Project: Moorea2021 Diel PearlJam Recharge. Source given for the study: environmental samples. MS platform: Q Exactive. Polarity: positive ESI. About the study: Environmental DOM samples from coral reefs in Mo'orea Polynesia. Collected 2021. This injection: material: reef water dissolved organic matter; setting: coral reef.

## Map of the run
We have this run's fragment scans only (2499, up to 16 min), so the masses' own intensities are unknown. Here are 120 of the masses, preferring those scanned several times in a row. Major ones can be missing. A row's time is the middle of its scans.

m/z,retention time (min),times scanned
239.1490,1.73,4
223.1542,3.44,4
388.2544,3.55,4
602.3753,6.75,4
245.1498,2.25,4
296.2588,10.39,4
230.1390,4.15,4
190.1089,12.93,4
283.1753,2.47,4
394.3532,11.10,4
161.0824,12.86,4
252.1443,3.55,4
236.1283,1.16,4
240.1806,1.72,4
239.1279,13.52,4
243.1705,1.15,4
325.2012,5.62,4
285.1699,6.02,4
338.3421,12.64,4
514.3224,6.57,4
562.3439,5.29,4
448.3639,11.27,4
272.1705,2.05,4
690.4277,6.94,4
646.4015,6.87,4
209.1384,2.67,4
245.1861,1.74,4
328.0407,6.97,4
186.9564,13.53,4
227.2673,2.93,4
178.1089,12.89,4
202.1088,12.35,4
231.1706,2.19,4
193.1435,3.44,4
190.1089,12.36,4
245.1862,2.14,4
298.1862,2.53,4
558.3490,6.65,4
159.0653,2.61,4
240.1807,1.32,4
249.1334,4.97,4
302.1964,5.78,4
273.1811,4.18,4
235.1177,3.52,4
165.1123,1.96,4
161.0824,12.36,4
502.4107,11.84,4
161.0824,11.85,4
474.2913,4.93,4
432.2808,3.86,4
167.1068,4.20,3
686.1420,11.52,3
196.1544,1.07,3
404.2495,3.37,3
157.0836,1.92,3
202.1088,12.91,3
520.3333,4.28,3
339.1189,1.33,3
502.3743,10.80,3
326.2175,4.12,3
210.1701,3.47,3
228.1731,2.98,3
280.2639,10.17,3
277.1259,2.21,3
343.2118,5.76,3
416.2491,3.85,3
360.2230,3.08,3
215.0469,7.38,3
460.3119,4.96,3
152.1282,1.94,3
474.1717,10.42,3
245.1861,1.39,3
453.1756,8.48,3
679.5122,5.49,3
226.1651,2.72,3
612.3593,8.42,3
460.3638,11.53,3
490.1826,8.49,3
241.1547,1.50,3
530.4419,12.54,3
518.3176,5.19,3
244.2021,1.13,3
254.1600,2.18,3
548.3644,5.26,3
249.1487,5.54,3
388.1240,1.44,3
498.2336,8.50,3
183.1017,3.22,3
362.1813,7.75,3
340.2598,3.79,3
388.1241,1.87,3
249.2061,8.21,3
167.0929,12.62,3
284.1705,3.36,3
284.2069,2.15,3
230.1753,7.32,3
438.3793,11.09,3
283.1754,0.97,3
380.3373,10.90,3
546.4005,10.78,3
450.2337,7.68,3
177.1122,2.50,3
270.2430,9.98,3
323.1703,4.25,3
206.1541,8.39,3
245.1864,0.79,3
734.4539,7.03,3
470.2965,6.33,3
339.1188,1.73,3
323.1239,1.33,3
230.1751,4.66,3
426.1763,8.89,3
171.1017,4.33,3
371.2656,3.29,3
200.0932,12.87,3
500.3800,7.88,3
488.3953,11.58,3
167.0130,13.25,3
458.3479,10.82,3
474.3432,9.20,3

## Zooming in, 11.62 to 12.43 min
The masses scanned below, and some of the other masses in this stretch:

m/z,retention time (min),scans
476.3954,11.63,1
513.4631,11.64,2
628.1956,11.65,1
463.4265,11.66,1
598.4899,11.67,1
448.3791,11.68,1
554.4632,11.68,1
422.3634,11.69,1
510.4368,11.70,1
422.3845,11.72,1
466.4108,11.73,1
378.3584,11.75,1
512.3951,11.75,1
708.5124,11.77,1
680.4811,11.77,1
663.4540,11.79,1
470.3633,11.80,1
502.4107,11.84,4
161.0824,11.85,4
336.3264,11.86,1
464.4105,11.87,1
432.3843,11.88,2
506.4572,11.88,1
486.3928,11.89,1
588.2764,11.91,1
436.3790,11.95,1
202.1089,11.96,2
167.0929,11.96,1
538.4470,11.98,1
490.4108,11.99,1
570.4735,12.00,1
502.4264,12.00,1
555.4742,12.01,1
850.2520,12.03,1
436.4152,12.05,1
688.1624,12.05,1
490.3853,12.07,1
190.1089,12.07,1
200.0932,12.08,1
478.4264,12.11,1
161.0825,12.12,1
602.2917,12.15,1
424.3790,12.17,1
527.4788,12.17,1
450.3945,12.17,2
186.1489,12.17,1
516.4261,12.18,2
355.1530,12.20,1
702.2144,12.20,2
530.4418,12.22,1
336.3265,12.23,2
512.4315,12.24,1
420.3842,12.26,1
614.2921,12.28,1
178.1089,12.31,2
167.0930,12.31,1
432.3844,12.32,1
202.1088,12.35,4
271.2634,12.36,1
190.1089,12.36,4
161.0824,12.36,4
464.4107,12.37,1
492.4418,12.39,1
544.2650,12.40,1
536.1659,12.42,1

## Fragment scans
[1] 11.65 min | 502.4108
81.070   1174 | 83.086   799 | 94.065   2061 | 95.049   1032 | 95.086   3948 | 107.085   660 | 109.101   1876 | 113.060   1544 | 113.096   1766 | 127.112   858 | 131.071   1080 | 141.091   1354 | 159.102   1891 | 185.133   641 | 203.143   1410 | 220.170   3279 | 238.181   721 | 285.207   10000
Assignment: Ion formula C28H56NO6+; adduct and structure open. (p = 0.99)

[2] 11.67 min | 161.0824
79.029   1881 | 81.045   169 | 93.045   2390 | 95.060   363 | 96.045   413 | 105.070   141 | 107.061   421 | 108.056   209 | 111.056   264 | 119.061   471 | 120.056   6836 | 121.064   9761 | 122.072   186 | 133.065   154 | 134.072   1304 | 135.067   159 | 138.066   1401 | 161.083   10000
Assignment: Ion formula C8H9N4+; adduct and structure open. (p = 1.00)

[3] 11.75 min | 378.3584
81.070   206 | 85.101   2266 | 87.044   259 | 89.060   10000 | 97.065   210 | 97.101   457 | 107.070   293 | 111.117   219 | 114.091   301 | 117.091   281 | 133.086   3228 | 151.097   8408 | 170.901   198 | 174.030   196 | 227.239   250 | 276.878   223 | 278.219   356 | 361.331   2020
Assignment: Losses from the precursor: NH3 to 361.331. [M+NH4]+ of C21H44O4; a weak lead is 2-[2-(2-pentadecoxyethoxy)ethoxy]ethanol, CCCCCCCCCCCCCCCOCCOCCOCCO or something close to it. (p = 0.66) Likely class: Organooxygen compounds.

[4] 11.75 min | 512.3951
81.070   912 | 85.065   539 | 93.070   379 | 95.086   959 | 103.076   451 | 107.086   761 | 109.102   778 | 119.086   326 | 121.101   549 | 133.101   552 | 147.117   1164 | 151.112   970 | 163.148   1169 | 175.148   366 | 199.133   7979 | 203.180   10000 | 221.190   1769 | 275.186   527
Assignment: Ion formula C29H54NO6+; adduct and structure open. (p = 1.00)

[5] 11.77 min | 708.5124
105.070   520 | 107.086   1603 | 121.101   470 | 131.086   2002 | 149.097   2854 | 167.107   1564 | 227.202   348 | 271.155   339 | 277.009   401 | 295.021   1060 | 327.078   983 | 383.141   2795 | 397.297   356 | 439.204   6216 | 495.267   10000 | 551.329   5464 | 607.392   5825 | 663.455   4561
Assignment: Losses from the precursor: C2H7N to 663.455. Fragments with one fitting formula: 149.097 C10H13O+, 131.086 C10H11+, 107.086 C8H11+, 105.070 C8H9+.

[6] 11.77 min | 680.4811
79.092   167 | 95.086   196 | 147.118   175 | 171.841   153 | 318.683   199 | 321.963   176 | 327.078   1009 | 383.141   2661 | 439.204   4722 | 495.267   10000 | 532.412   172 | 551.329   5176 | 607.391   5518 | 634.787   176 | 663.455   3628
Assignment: Losses from the precursor: NH3 to 663.455. Likely Tris(2,4-di-tert-butylphenyl)phosphate, CC(C)(C)c1ccc(OP(=O)(Oc2ccc(C(C)(C)C)cc2C(C)(C)C)Oc2ccc(C(C)(C)C)cc2C(C)(C)C)c(C(C)(C)C)c1 (C42H63O4P, [M+NH4]+). (p = 0.84). Likely class: Organic phosphoric acids and derivatives.
Possible structures for C42H63O4P [M+NH4]+ (probability):
Tris(2,4-di-tert-butylphenyl)phosphate, CC(C)(C)c1ccc(OP(=O)(Oc2ccc(C(C)(C)C)cc2C(C)(C)C)Oc2ccc(C(C)(C)C)cc2C(C)(C)C)c(C(C)(C)C)c1 84%
none of these 16%

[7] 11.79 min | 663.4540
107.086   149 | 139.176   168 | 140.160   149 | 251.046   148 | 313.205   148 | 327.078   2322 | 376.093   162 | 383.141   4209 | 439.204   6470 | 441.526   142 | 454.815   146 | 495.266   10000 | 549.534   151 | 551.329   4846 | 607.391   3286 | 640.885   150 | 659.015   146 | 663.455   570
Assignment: Elutes with scan 6, and together they fit one molecule, C42H63O4P, as [M+NH4]+ there and [M+H]+ here. Neutral formula C42H63O4P ([M+H]+); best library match Tris(2,4-di-tert-butylphenyl)phosphate, SMILES CC(C)(C)c1ccc(OP(=O)(Oc2ccc(C(C)(C)C)cc2C(C)(C)C)Oc2ccc(C(C)(C)C)cc2C(C)(C)C)c(C(C)(C)C)c1. (Organic acids and derivatives > Organic phosphoric acids and derivatives)

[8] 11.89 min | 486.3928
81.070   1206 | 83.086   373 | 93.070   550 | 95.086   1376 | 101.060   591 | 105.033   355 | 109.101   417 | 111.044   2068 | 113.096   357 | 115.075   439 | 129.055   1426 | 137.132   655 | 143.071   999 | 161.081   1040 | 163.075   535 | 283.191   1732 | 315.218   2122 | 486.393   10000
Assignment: Ion formula probably C29H53NNaO3+. This ion alone may not settle the call. (p = 0.89)

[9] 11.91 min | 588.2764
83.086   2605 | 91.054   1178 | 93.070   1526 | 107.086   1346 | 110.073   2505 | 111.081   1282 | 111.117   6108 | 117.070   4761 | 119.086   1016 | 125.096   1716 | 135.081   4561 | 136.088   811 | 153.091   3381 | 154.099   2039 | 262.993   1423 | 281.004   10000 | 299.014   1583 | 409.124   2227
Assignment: Fragments with one fitting formula: 135.081 C9H11O+, 125.096 C8H13O+, 117.070 C9H9+, 111.117 C8H15+, 83.086 C6H11+.

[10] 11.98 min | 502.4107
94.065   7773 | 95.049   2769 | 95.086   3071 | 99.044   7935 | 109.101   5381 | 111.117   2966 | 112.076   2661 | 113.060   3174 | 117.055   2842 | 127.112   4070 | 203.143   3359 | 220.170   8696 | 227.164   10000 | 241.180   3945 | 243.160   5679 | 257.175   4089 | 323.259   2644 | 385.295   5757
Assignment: Ion formula probably C28H56NO6+. This scan alone may not settle the call. (p = 0.85)

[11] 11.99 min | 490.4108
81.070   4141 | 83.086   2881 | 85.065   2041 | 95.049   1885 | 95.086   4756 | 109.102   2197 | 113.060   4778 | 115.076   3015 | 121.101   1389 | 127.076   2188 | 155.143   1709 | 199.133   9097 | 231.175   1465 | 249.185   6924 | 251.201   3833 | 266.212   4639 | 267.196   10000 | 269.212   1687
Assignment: Ion formula probably C27H56NO6+. (p = 0.57)

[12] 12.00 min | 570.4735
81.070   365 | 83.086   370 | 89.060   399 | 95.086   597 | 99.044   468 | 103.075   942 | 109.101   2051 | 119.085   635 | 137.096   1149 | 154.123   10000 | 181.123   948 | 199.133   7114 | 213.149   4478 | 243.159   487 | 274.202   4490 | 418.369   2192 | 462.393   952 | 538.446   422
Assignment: Ion formula probably C33H64NO6+. (p = 0.84)

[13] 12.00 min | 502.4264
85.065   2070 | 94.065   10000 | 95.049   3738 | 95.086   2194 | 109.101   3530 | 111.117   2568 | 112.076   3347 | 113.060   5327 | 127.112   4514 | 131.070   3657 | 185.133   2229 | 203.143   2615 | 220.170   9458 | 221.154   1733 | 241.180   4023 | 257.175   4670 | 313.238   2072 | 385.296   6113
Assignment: Ion formula C32H56NO3+; adduct and structure open. (p = 0.94)

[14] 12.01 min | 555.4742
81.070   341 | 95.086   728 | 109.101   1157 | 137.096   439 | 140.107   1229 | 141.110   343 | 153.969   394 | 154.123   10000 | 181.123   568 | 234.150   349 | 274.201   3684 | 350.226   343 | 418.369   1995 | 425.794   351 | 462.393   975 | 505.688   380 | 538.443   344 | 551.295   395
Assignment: C32H63N2O5+; most likely C32H59NO5 as [M+NH4]+. No structure assigned. (p = 0.95).
Possible structures for C32H59NO5 [M+NH4]+ (probability):
CCCCCCCCC=CCCCCCCCC(=O)NCC1(CC(=O)OCCOCCOC)CCCCC1 (in silico) 18%
none of these 82%

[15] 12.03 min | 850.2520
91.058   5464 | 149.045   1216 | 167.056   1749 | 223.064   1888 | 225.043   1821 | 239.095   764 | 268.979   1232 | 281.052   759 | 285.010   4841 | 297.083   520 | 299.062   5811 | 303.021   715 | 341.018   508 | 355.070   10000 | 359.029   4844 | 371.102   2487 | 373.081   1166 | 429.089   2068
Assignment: Reads as siloxane background ion. (p = 0.95)

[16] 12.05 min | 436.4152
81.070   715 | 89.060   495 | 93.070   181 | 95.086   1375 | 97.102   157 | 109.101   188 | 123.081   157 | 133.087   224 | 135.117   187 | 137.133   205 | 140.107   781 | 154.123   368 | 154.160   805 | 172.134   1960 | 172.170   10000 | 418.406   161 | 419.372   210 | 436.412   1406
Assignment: Ion formula C28H54NO2+; adduct and structure open. (p = 0.97)

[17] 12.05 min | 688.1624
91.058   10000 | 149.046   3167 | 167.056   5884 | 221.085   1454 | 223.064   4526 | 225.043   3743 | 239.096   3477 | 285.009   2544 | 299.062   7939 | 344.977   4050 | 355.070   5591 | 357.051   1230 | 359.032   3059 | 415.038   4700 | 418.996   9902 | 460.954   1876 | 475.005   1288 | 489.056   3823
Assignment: Reads as siloxane background ion. (p = 0.95)

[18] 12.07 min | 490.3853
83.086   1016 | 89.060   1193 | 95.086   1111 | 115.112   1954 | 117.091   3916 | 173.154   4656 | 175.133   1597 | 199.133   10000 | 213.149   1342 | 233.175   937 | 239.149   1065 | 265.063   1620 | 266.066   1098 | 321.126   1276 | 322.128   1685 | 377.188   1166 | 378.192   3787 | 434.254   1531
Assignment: Fragments with one fitting formula: 173.154 C10H21O2+, 117.091 C6H13O2+, 115.112 C7H15O+, 95.086 C7H11+, 89.060 C4H9O2+.

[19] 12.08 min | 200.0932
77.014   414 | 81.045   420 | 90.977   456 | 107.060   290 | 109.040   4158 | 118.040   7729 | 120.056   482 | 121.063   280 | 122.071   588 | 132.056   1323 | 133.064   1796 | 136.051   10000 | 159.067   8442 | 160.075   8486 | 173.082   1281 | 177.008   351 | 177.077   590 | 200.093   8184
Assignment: Losses from the precursor: HCN to 173.082. Ion formula C10H10N5+; adduct and structure open. (p = 0.93)

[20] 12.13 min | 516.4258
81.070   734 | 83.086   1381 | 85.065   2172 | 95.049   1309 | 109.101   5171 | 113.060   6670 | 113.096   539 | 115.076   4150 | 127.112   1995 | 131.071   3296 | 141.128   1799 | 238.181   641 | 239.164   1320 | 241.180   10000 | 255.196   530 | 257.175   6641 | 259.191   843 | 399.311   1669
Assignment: C29H58NO6+; most likely C29H54O6 as [M+NH4]+. No structure assigned. (p = 0.97)

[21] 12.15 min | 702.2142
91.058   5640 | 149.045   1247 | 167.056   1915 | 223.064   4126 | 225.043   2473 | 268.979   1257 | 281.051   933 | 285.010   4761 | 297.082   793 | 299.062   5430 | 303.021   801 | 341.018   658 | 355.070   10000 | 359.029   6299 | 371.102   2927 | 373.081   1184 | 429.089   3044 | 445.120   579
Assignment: Reads as siloxane background ion. (p = 0.95)

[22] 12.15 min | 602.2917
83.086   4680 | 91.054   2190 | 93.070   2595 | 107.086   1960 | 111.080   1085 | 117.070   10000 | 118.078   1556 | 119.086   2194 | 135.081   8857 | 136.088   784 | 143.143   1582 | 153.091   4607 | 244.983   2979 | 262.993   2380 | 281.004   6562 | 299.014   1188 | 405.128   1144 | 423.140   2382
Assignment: Fragments with one fitting formula: 135.081 C9H11O+, 119.086 C9H11+, 117.070 C9H9+, 93.070 C7H9+, 83.086 C6H11+.

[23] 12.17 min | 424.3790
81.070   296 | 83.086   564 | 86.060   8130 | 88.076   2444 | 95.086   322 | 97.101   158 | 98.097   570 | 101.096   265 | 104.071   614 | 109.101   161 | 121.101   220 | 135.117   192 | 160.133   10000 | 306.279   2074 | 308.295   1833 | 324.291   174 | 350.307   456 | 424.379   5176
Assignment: C26H50NO3+; most likely C26H49NO3 as [M+H]+. No structure assigned. (p = 0.73)

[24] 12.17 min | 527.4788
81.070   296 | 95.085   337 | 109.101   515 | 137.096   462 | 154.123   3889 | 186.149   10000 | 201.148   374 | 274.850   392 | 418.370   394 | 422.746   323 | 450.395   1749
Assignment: Ion formula probably C31H63N2O4+. (p = 0.51)

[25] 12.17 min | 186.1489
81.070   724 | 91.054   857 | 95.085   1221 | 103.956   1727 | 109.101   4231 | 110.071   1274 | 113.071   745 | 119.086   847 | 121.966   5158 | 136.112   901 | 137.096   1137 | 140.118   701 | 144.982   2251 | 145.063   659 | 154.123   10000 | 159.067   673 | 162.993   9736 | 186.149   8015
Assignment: Losses from the precursor: CH4O to 154.123, C3H9NO2 to 95.085. Ion formula probably C10H20NO2+. This spectrum alone may not be enough to confirm it.

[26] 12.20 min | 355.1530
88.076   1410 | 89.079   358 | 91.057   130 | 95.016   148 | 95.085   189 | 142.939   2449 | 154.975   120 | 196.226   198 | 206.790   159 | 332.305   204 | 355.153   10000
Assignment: Fragments with one fitting formula: 95.085 C7H11+, 88.076 C4H10NO+.

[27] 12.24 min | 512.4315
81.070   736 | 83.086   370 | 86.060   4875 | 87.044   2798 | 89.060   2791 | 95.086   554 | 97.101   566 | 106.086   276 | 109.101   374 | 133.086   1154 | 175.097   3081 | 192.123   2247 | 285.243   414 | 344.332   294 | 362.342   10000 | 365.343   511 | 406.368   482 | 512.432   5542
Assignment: Ion formula probably C30H58NO5+. (p = 0.66)

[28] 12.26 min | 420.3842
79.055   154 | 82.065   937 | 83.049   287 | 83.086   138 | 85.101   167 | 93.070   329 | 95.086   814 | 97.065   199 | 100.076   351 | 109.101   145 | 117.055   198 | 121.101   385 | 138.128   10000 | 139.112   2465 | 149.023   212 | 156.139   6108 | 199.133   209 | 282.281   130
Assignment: Ion formula C27H50NO2+; adduct and structure open. (p = 0.97)

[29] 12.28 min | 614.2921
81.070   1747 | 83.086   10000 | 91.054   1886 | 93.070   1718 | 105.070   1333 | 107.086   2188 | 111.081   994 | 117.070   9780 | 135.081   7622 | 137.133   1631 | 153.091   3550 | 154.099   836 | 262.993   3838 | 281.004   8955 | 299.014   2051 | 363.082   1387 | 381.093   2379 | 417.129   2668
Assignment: Fragments with one fitting formula: 135.081 C9H11O+, 117.070 C9H9+, 107.086 C8H11+, 91.054 C7H7+, 83.086 C6H11+. Often a marker: 91.054 (benzyl or tropylium); isomers are possible. Formula candidates: C28H44N3O12+ 0.30.

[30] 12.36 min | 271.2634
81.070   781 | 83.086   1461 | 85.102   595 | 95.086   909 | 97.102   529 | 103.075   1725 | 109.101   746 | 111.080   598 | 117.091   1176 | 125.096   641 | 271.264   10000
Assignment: C17H35O2+; most likely C17H34O2 as [M+H]+. No structure assigned. (p = 0.96)

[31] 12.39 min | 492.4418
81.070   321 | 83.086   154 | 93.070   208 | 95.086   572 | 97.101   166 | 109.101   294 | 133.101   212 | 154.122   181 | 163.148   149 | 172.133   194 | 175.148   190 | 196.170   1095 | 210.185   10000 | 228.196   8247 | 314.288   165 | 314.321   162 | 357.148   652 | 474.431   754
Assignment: Lipid Cer 31:3;O2 (C31H57NO3, [M+H]+); chains and positions are not fixed. (p = 0.96)

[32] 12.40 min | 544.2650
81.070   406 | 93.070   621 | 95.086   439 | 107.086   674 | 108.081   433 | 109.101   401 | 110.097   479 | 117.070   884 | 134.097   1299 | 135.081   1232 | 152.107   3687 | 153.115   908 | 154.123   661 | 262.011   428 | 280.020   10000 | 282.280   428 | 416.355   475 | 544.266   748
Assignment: Fragments with one fitting formula: 152.107 C9H14NO+, 135.081 C9H11O+, 134.097 C9H12N+, 117.070 C9H9+, 107.086 C8H11+.

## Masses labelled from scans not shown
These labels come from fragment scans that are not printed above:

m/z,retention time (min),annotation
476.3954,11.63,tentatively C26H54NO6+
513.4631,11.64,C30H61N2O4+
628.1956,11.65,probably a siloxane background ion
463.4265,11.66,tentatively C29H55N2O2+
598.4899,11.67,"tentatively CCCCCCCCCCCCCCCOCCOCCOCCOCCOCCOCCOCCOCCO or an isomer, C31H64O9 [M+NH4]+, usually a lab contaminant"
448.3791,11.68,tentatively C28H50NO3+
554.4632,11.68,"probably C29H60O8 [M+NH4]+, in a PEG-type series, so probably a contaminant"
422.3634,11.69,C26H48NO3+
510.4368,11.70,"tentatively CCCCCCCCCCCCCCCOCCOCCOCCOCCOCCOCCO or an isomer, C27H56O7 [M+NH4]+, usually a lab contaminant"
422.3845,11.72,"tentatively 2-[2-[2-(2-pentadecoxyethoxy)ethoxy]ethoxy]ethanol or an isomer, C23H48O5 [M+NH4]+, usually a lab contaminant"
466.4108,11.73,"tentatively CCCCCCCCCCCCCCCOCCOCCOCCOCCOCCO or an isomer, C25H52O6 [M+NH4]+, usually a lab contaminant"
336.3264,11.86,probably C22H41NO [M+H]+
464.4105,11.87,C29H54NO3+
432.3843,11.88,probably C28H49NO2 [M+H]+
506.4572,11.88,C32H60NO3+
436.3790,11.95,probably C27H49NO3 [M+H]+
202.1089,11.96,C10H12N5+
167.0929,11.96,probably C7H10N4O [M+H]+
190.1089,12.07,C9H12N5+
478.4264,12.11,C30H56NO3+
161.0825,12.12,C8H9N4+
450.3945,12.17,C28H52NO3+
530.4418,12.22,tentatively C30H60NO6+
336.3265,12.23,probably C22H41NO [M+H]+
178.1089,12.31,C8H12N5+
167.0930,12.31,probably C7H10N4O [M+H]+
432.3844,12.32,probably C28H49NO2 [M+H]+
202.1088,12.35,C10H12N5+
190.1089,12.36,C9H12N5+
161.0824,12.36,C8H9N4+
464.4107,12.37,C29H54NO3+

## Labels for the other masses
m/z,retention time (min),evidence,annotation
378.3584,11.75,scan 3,"tentatively 2-[2-(2-pentadecoxyethoxy)ethoxy]ethanol or an isomer, C21H44O4 [M+NH4]+, usually a lab contaminant"
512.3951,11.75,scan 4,C29H54NO6+
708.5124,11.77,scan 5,unlabelled
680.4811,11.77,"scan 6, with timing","probably [M+NH4]+ of the molecule that gives 663.4540 (putatively Tris(2,4-di-tert-butylphenyl)phosphate), usually a lab contaminant"
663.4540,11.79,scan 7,"putatively Tris(2,4-di-tert-butylphenyl)phosphate, C42H63O4P [M+H]+, usually a lab contaminant"
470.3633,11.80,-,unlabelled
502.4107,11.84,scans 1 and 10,C28H56NO6+
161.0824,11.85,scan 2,C8H9N4+
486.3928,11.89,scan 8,tentatively C29H53NNaO3+
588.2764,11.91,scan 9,unlabelled
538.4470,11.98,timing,probably [M+H]+ of the molecule that gives 555.4742 (C32H59NO5)
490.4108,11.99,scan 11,tentatively C27H56NO6+
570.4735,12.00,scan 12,tentatively C33H64NO6+
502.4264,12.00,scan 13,C32H56NO3+
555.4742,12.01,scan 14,probably C32H59NO5 [M+NH4]+
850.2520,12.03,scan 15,probably a siloxane background ion
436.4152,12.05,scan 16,C28H54NO2+
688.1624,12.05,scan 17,probably a siloxane background ion
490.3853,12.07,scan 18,unlabelled
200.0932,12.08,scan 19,C10H10N5+
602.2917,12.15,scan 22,unlabelled
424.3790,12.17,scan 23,probably C26H49NO3 [M+H]+
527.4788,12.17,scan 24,tentatively C31H63N2O4+
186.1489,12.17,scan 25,tentatively C10H20NO2+
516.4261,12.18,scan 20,probably C29H54O6 [M+NH4]+
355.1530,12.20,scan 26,unlabelled
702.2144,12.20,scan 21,probably a siloxane background ion
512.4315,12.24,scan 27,tentatively C30H58NO5+
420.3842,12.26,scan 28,C27H50NO2+
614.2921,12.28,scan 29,unlabelled
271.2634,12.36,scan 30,probably C17H34O2 [M+H]+
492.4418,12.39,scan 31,"Cer 31:3;O2, C31H57NO3 [M+H]+"
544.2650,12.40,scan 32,unlabelled
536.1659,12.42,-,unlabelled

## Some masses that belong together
- At 11.79 min, 2 masses probably come from one molecule, putatively Tris(2,4-di-tert-butylphenyl)phosphate (C42H63O4P), usually a lab contaminant: 663.4540 [M+H]+ and 680.4811 [M+NH4]+.
- At 12.01 min, 2 masses probably come from one molecule, C32H59NO5: 555.4742 [M+NH4]+ and 538.4470 [M+H]+.